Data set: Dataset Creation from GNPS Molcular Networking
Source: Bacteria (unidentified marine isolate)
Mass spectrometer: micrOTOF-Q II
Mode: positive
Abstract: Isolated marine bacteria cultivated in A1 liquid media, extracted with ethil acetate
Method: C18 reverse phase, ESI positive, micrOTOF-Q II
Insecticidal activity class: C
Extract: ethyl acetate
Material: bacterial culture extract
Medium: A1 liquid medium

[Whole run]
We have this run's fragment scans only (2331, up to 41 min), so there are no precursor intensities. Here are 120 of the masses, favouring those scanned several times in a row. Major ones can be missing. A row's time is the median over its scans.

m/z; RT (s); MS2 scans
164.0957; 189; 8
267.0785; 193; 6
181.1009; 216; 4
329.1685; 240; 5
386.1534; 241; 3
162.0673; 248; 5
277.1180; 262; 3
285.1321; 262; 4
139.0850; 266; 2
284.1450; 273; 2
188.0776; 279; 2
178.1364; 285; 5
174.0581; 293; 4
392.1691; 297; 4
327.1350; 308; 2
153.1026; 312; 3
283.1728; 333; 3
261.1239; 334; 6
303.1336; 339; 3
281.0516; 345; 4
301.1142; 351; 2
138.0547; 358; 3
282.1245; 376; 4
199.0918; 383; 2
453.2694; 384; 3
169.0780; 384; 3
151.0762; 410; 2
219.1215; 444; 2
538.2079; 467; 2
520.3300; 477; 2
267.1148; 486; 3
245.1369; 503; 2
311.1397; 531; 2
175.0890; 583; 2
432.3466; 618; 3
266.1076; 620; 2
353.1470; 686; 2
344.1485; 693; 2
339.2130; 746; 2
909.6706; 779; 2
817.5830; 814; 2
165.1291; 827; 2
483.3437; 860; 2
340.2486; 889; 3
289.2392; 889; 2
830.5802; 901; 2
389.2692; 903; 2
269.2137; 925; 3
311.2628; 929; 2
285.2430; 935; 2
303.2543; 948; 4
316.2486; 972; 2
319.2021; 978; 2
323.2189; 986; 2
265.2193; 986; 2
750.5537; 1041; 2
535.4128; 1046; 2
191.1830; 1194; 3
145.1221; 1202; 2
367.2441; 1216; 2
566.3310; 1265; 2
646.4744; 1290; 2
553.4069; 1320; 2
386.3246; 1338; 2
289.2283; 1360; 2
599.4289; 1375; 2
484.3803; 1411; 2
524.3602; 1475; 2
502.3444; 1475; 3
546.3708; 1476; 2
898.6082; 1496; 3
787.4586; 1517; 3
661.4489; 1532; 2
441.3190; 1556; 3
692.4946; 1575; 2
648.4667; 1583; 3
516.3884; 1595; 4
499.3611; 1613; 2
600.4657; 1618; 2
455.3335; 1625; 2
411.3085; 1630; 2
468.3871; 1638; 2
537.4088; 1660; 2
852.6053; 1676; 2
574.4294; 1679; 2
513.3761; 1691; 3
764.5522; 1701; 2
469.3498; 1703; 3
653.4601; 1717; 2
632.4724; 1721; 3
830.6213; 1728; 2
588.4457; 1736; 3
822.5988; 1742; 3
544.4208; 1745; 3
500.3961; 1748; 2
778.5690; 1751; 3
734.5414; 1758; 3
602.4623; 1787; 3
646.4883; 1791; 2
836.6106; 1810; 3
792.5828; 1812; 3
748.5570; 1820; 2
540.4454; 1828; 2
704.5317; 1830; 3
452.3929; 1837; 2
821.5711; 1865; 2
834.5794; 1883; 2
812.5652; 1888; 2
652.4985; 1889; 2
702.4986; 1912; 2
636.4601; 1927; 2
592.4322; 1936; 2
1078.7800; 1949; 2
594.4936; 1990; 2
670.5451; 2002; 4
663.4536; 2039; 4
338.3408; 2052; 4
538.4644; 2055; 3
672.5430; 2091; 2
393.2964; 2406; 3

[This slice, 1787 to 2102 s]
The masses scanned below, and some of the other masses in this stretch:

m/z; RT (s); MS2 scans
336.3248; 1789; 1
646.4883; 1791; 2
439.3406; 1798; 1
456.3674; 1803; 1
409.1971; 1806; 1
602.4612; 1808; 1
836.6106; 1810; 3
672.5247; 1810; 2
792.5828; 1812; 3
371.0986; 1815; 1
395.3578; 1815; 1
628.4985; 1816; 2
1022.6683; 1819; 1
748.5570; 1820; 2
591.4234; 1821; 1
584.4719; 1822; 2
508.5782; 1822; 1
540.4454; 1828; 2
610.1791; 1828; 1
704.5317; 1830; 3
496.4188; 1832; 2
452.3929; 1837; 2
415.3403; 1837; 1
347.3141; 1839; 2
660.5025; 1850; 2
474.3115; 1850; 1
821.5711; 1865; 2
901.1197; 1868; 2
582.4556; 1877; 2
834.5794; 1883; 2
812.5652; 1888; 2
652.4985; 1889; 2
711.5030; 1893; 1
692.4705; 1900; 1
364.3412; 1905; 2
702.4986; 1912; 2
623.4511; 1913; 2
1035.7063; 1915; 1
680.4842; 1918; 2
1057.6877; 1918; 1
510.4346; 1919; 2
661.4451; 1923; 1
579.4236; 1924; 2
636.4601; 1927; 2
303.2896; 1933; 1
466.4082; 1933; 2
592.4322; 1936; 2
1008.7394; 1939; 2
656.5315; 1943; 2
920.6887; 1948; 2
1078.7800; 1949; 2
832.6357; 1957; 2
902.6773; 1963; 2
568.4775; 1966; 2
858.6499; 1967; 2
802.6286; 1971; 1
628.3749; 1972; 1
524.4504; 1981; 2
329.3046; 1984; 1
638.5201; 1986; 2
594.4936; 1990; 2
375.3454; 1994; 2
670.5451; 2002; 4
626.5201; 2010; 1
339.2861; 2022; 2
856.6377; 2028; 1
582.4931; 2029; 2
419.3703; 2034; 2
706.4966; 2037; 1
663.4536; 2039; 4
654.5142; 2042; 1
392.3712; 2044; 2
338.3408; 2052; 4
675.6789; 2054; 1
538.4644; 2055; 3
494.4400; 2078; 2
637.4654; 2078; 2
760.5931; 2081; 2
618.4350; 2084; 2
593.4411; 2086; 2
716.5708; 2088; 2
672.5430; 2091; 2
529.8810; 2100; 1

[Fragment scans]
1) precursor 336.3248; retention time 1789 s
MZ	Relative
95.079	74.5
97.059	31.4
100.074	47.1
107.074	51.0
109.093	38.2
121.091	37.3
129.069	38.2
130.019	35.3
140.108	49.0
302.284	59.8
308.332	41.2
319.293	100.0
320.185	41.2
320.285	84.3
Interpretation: Low-mass fragments fit 140.108 C8H14NO+. Formula: undetermined. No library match.

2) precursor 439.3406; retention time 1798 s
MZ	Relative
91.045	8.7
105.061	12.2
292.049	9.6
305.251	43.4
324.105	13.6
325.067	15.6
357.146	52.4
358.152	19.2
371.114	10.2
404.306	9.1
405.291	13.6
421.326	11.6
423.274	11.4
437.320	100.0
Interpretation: Losses from the precursor: H2O to 421.326. Formula: undetermined. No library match.

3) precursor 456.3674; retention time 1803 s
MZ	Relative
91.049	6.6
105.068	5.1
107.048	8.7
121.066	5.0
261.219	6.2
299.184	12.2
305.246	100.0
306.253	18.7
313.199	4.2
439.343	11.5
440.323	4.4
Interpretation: Formula: undetermined. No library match.

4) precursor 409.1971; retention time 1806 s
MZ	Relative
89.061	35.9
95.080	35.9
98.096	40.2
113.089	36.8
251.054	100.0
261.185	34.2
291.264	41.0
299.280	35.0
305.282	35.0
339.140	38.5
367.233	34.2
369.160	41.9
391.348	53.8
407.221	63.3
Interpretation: Low-mass fragments fit 98.096 C6H12N+, 89.061 C4H9O2+. Commonly read as 89.061 (polyethylene glycol unit), though other structures fit. Formula: undetermined. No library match.

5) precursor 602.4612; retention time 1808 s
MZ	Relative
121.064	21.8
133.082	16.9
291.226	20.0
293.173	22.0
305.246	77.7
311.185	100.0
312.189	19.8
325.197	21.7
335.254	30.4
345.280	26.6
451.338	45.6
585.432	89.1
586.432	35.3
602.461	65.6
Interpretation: Best ion formula, uncertain: C33H64NO8+. (p = 0.65).
Peak formulas, by exact mass:
- m/z 121.064 C8H9O+
- m/z 293.173 C17H25O4+
- m/z 305.246 C20H33O2+
- m/z 311.185 C17H27O5+
- m/z 585.432 C33H61O8+ loss of NH3
- m/z 602.461 precursor

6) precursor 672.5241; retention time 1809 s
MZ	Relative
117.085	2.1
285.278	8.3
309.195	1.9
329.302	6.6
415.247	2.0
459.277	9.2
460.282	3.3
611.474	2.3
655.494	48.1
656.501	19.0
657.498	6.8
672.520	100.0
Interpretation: [M+NH4]+ of C34H70O11; a weak lead is CCCCCCCCCCCCCCOCCOCCOCCOCCOCCOCCOCCOCCOCCOCCO or something close to it. (p = 0.53). Class: Organooxygen compounds.
Peak formulas, by exact mass:
- m/z 285.278 C18H37O2+
- m/z 329.302 C20H41O3+
- m/z 459.277 C20H43O11+
- m/z 611.474 C32H67O10+ loss of C2H7NO
- m/z 655.494 C34H71O11+ loss of NH3
- m/z 672.520 precursor

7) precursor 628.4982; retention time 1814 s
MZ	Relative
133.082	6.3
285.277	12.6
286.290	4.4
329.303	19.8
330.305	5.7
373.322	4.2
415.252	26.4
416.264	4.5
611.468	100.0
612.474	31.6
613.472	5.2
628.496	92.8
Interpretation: [M+NH4]+ of C32H66O10; a weak lead is CCCCCCCCCCCCCCOCCOCCOCCOCCOCCOCCOCCOCCOCCO or something close to it. (p = 0.52). Class: Organooxygen compounds.
Peak formulas, by exact mass:
- m/z 285.277 C18H37O2+
- m/z 329.303 C20H41O3+
- m/z 415.252 C18H39O10+
- m/z 611.468 C32H67O10+ loss of NH3
- m/z 628.496 precursor

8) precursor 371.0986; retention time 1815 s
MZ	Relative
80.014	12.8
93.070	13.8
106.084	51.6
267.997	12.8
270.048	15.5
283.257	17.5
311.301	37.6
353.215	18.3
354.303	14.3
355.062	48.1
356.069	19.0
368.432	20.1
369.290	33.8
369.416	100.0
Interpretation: Low-mass fragments fit 93.070 C7H9+, 80.014 C4H2NO+. Formula: undetermined. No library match.

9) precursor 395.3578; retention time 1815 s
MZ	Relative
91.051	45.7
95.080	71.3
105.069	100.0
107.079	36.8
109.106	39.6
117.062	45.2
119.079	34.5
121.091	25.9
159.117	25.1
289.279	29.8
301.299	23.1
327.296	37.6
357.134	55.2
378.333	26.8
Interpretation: Losses from the precursor: C5H8 to 327.296. Low-mass fragments fit 119.079 C4H11N2O2+, 107.079 C3H11N2O2+. Formula: undetermined. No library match.

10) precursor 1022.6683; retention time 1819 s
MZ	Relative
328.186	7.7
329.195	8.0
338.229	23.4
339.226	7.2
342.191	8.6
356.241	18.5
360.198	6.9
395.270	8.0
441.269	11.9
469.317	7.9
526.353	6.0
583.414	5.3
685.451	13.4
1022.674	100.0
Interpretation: [M+H]+ of C52H91N7O13; probably Surfactin B, CC(C)CCCCCCCCC1CC(=O)NC(CCC(=O)O)C(=O)NC(CC(C)C)C(=O)NC(CC(C)C)C(=O)NC(C(C)C)C(=O)NC(CC(=O)O)C(=O)NC(CC(C)C)C(=O)NC(CC(C)C)C(=O)O1 or a near isomer. (p = 0.75). Class: Peptidomimetics.
Possible structures for C52H91N7O13 [M+H]+ (probability):
- 43% Surfactin B, CC(C)CCCCCCCCC1CC(=O)NC(CCC(=O)O)C(=O)NC(CC(C)C)C(=O)NC(CC(C)C)C(=O)NC(C(C)C)C(=O)NC(CC(=O)O)C(=O)NC(CC(C)C)C(=O)NC(CC(C)C)C(=O)O1
- 5% Surfactin, CCCCCCCCCCCC1CC(=O)NC(CCC(=O)O)C(=O)NC(CC(C)C)C(=O)NC(CC(C)C)C(=O)NC(C(C)C)C(=O)NC(CC(=O)O)C(=O)NC(CC(C)C)C(=O)NC(CC(C)C)C(=O)O1
- 52% not listed

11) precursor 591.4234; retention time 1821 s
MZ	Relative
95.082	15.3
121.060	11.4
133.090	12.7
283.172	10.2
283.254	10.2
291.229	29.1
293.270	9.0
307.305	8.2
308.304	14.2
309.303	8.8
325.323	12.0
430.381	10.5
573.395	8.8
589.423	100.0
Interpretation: Best ion formula, uncertain: C35H59O7+. This scan alone may not settle the call.

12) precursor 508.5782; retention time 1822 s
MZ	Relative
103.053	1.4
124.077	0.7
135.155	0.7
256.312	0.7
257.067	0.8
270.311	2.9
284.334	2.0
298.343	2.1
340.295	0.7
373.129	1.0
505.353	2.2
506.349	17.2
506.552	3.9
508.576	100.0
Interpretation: Best ion formula, uncertain: C35H74N+. This scan alone may not settle the call.

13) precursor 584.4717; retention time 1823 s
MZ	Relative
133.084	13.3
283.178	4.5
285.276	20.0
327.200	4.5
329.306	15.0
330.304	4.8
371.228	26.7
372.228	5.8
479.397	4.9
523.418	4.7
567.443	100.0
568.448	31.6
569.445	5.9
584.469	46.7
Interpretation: [M+NH4]+ of C30H62O9; a weak lead is CCCCCCCCCCCCCCOCCOCCOCCOCCOCCOCCOCCOCCO or something close to it. (p = 0.56). Class: Organooxygen compounds.
Peak formulas, by exact mass:
- m/z 133.084 C6H13O3+
- m/z 285.276 C18H37O2+
- m/z 327.200 C14H31O8+
- m/z 371.228 C16H35O9+
- m/z 479.397 C26H55O7+
- m/z 523.418 C28H59O8+ loss of C2H7NO
- m/z 567.443 C30H63O9+ loss of NH3
- m/z 584.469 precursor

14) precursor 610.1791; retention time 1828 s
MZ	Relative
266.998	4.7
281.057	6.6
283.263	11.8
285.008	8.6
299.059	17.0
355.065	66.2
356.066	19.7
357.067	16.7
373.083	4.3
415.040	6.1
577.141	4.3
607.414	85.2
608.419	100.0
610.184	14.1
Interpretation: Likely siloxane background ion. This scan alone may not settle the call. (p = 0.71)

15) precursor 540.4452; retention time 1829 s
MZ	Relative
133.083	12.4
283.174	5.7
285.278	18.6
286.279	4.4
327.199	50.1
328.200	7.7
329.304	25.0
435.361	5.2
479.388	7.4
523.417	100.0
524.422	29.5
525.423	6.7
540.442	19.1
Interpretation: [M+NH4]+ of C28H58O8; a weak lead is CCCCCCCCCCCCCCOCCOCCOCCOCCOCCOCCOCCO or something close to it. (p = 0.66). Class: Organooxygen compounds.
Peak formulas, by exact mass:
- m/z 283.174 C12H27O7+
- m/z 285.278 C18H37O2+
- m/z 327.199 C14H31O8+
- m/z 435.361 C24H51O6+
- m/z 479.388 C26H55O7+ loss of C2H7NO
- m/z 523.417 C28H59O8+ loss of NH3
- m/z 540.442 precursor

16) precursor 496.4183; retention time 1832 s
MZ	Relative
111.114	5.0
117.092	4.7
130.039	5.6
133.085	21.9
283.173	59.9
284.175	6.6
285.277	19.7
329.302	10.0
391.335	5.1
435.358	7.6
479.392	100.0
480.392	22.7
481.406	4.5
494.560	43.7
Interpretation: C26H58NO7+; most likely C26H54O7 as [M+NH4]+. No structure assigned. (p = 0.74). Class: Organooxygen compounds.
Peak formulas, by exact mass:
- m/z 117.092 C6H13O2+
- m/z 283.173 C12H27O7+
- m/z 391.335 C22H47O5+
- m/z 479.392 C26H55O7+ loss of NH3
Possible structures for C26H54O7 [M+NH4]+ (probability):
- 48% 3,6,9,12,15,18-Hexaoxadotriacontan-1-ol, CCCCCCCCCCCCCCOCCOCCOCCOCCOCCOCCO
- 52% not listed

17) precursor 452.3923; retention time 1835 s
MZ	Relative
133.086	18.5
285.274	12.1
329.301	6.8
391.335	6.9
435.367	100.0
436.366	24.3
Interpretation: The ion is C24H54NO6+. (p = 0.99). Class: Organooxygen compounds.
Peak formulas, by exact mass:
- m/z 391.335 C22H47O5+ loss of C2H7NO
- m/z 435.367 C24H51O6+ loss of NH3
- m/z 436.366 C23H50NO6+ loss of CH4

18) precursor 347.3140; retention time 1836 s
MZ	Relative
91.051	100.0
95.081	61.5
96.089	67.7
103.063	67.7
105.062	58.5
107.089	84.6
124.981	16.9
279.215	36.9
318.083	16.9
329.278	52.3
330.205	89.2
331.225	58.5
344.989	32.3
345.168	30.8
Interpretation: Best ion formula, uncertain: C20H43O4+. This scan alone may not settle the call. Some main peaks are unassigned, so the spectrum may be mixed.

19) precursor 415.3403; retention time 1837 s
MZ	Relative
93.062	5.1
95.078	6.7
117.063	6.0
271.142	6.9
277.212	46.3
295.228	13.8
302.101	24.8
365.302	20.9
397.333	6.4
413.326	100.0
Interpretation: Formula: undetermined. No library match.

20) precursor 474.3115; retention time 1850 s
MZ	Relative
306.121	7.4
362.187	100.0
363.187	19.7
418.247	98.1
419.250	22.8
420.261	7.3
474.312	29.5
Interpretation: Best ion formula, uncertain: C28H45NO3P+. (p = 0.53).
Peak formulas, by exact mass:
- m/z 306.121 C16H21NO3P+
- m/z 362.187 C20H29NO3P+
- m/z 418.247 C24H37NO3P+ loss of C4H8
- m/z 420.261 C24H39NO3P+ loss of C4H6
- m/z 474.312 precursor
Possible structures for C28H44NO3P [M+H]+ (probability):
- 13% CC(C)(C)c1ccc(OP(N)(=O)Oc2ccc(C(C)(C)C)cc2C(C)(C)C)c(C(C)(C)C)c1 (in silico)
- 87% not listed

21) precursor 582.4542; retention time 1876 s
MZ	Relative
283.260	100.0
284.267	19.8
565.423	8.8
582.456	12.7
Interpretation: [M+NH4]+ of C30H60O9; probably CCCCCCCCCCCCCCCC(=O)OCCOCCOCCOCCOCCOCCOCCO or a near isomer. (p = 0.73). Class: Fatty Acyls.
Peak formulas, by exact mass:
- m/z 283.260 C18H35O2+
- m/z 565.423 C30H61O9+ loss of NH3
- m/z 582.456 precursor

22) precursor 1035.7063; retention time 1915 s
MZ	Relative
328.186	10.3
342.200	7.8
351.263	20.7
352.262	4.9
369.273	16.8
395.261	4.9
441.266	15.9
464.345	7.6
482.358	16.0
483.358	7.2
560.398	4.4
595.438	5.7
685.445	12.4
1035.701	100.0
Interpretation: [M+H]+ of C53H94N8O12; a weak lead is Lichenysin G15, CCC(C)C1NC(=O)C(CC(C)C)NC(=O)C(CC(=O)O)NC(=O)C(C(C)C)NC(=O)C(CC(C)C)NC(=O)C(CC(C)C)NC(=O)C(CCC(N)=O)NC(=O)CC(CCCCCCCCCC(C)C)OC1=O or something close to it. (p = 0.51) Class: Peptidomimetics.

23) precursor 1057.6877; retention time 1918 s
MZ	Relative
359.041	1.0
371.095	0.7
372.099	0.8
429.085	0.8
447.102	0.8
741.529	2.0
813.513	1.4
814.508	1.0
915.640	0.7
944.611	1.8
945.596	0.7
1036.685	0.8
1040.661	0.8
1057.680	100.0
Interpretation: Elutes with scan 22, and together they fit one molecule, C53H94N8O12, as [M+H]+ there and [M+Na]+ here. So this ion is probably C53H94N8NaO12+.
Peak formulas, by exact mass:
- m/z 1040.661 C53H91N7NaO12+ loss of NH3
- m/z 1057.680 precursor
Possible structures for C53H94N8O12 [M+Na]+ (probability):
- 8% Lichenysin G15, CCC(C)C1NC(=O)C(CC(C)C)NC(=O)C(CC(=O)O)NC(=O)C(C(C)C)NC(=O)C(CC(C)C)NC(=O)C(CC(C)C)NC(=O)C(CCC(N)=O)NC(=O)CC(CCCCCCCCCC(C)C)OC1=O
- 5% Bacilohydrin A, CCC(C)CCCCCCCCC1CC(=O)NC(CCC(N)=O)C(=O)NC(CC(C)C)C(=O)NC(CC(C)C)C(=O)NC(C(C)C)C(=O)NC(CC(=O)O)C(=O)NC(CC(C)C)C(=O)NC(C(C)CC)C(=O)O1
- 87% not listed

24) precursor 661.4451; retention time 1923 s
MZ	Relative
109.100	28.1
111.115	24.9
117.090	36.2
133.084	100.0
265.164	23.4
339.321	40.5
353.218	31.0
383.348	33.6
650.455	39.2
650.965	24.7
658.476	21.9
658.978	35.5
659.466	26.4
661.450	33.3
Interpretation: Low-mass fragments fit 111.115 C8H15+. Formula: undetermined. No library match.

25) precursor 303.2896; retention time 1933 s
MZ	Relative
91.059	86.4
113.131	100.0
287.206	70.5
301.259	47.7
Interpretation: Best ion formula, uncertain: C18H39O3+. Some main peaks are unassigned, so the spectrum may be mixed.

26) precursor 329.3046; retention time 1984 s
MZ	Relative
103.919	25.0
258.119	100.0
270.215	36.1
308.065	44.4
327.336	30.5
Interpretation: Best ion formula, uncertain: C20H41O3+.

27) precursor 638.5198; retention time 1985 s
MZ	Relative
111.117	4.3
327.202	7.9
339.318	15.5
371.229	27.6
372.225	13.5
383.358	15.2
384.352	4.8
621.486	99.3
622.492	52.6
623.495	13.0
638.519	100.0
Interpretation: The ion is C34H72NO9+. (p = 0.94).
Peak formulas, by exact mass:
- m/z 111.117 C8H15+
- m/z 327.202 C14H31O8+
- m/z 371.229 C16H35O9+
- m/z 372.225 C15H34NO9+
- m/z 621.486 C34H69O9+ loss of NH3
- m/z 622.492 C33H68NO9+ loss of CH4
- m/z 638.519 precursor

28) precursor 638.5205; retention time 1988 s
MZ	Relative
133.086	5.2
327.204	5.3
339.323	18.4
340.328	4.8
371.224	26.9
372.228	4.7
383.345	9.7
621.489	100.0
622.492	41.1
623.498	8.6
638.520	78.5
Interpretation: The ion is C34H72NO9+. (p = 0.94).
Peak formulas, by exact mass:
- m/z 339.323 C22H43O2+
- m/z 371.224 C16H35O9+
- m/z 621.489 C34H69O9+ loss of NH3
- m/z 638.520 precursor

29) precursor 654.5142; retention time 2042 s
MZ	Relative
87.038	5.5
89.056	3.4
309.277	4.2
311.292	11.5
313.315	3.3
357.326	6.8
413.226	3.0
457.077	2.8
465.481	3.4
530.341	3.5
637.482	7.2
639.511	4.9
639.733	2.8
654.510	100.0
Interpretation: Losses from the precursor: NH3 to 637.482. Formula: undetermined. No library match.

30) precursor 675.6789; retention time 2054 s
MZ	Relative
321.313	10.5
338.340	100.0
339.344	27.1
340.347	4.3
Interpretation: The ion is C44H87N2O2+. (p = 0.99). Class: Fatty Acyls.
Peak formulas, by exact mass:
- m/z 321.313 C22H41O+
- m/z 338.340 C22H44NO+

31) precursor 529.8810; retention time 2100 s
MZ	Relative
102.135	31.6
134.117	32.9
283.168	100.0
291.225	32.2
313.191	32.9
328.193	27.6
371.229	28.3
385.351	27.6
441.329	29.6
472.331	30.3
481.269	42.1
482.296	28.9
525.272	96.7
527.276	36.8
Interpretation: Low-mass fragments fit 134.117 C6H16NO2+. Formula: undetermined. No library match.

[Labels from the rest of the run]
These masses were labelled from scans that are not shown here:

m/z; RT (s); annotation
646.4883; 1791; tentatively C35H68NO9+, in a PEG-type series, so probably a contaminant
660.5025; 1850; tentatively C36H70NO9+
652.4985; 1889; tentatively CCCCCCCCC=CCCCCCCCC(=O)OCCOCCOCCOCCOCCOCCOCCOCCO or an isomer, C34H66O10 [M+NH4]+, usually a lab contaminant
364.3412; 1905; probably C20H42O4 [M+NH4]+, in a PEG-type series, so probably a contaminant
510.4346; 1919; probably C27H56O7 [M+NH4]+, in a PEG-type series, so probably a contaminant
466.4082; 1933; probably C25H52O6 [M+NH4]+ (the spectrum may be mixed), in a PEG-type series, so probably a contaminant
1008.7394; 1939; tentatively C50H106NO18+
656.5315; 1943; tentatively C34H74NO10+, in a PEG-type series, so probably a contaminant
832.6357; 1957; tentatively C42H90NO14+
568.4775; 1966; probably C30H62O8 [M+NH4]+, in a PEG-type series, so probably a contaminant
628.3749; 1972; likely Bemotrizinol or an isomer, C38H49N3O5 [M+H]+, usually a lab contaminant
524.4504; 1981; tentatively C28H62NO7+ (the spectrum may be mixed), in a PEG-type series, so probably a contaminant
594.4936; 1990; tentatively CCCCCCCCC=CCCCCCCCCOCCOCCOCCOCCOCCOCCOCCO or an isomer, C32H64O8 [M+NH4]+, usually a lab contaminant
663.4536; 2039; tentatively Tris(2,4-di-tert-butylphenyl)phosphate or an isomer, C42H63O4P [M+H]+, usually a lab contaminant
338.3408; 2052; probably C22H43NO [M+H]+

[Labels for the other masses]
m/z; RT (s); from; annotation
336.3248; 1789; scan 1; unlabelled
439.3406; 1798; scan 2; unlabelled
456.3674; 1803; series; probably a PEG-type polymer or detergent, one of a series with steps of C2H4O
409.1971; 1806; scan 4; unlabelled
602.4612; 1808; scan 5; tentatively C33H64NO8+
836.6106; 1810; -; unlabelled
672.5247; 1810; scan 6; tentatively CCCCCCCCCCCCCCOCCOCCOCCOCCOCCOCCOCCOCCOCCOCCO or an isomer, C34H70O11 [M+NH4]+, usually a lab contaminant
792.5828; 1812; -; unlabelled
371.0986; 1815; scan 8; unlabelled
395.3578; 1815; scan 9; unlabelled
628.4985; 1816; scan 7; tentatively CCCCCCCCCCCCCCOCCOCCOCCOCCOCCOCCOCCOCCOCCO or an isomer, C32H66O10 [M+NH4]+, usually a lab contaminant
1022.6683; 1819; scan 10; likely Surfactin B or an isomer, C52H91N7O13 [M+H]+
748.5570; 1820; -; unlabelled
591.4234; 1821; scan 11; tentatively C35H59O7+
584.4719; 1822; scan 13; tentatively CCCCCCCCCCCCCCOCCOCCOCCOCCOCCOCCOCCOCCO or an isomer, C30H62O9 [M+NH4]+, usually a lab contaminant
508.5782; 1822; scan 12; tentatively C35H74N+
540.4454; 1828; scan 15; tentatively CCCCCCCCCCCCCCOCCOCCOCCOCCOCCOCCOCCO or an isomer, C28H58O8 [M+NH4]+, usually a lab contaminant
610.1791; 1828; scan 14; probably a siloxane background ion
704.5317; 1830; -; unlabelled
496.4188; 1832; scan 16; probably C26H54O7 [M+NH4]+, in a PEG-type series, so probably a contaminant
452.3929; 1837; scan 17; C24H54NO6+, in a PEG-type series, so probably a contaminant
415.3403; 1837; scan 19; unlabelled
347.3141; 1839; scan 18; tentatively C20H43O4+ (the spectrum may be mixed)
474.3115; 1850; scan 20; tentatively C28H45NO3P+
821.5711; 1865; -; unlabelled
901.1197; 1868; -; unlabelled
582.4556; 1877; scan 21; likely CCCCCCCCCCCCCCCC(=O)OCCOCCOCCOCCOCCOCCOCCO or an isomer, C30H60O9 [M+NH4]+, usually a lab contaminant
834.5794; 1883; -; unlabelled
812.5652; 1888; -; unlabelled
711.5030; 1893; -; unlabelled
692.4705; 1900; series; probably a PEG-type polymer or detergent, one of a series with steps of C2H4O
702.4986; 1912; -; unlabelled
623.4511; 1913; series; probably a PEG-type polymer or detergent, one of a series with steps of C2H4O
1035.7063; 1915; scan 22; tentatively Lichenysin G15 or an isomer, C53H94N8O12 [M+H]+
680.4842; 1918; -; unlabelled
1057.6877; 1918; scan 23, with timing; probably [M+Na]+ of the molecule that gives 1035.7063 (tentatively Lichenysin G15 or an isomer)
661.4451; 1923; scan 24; unlabelled
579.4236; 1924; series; probably a PEG-type polymer or detergent, one of a series with steps of C2H4O
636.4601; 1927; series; probably a PEG-type polymer or detergent, one of a series with steps of C2H4O
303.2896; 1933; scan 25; tentatively C18H39O3+ (the spectrum may be mixed)
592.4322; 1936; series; probably a PEG-type polymer or detergent, one of a series with steps of C2H4O
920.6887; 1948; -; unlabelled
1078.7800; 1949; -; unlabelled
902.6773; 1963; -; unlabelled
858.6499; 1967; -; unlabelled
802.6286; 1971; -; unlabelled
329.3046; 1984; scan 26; tentatively C20H41O3+
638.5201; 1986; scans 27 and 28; C34H72NO9+
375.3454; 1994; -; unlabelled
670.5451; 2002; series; probably a PEG-type polymer or detergent, one of a series with steps of C2H4O
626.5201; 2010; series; probably a PEG-type polymer or detergent, one of a series with steps of C2H4O
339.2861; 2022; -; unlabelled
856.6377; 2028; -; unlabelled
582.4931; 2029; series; probably a PEG-type polymer or detergent, one of a series with steps of C2H4O
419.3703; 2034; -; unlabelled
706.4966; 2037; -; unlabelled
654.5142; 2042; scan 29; unlabelled
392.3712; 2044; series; probably a PEG-type polymer or detergent, one of a series with steps of C2H4O
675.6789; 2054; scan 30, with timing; probably [2M+H]+ of the molecule that gives 338.3408 (C22H43NO)
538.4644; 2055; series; probably a PEG-type polymer or detergent, one of a series with steps of C2H4O
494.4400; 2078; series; probably a PEG-type polymer or detergent, one of a series with steps of C2H4O
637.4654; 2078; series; probably a PEG-type polymer or detergent, one of a series with steps of C2H4O
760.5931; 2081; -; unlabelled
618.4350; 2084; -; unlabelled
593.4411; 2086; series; probably a PEG-type polymer or detergent, one of a series with steps of C2H4O
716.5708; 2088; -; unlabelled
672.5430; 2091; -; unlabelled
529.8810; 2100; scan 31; unlabelled

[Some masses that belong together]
- At 1915 s, 2 masses probably come from one molecule, tentatively Lichenysin G15 or an isomer (C53H94N8O12): 1035.7063 [M+H]+ and 1057.6877 [M+Na]+.
- At 2052 s, 2 masses probably come from one molecule, C22H43NO: 338.3408 [M+H]+ and 675.6789 [2M+H]+.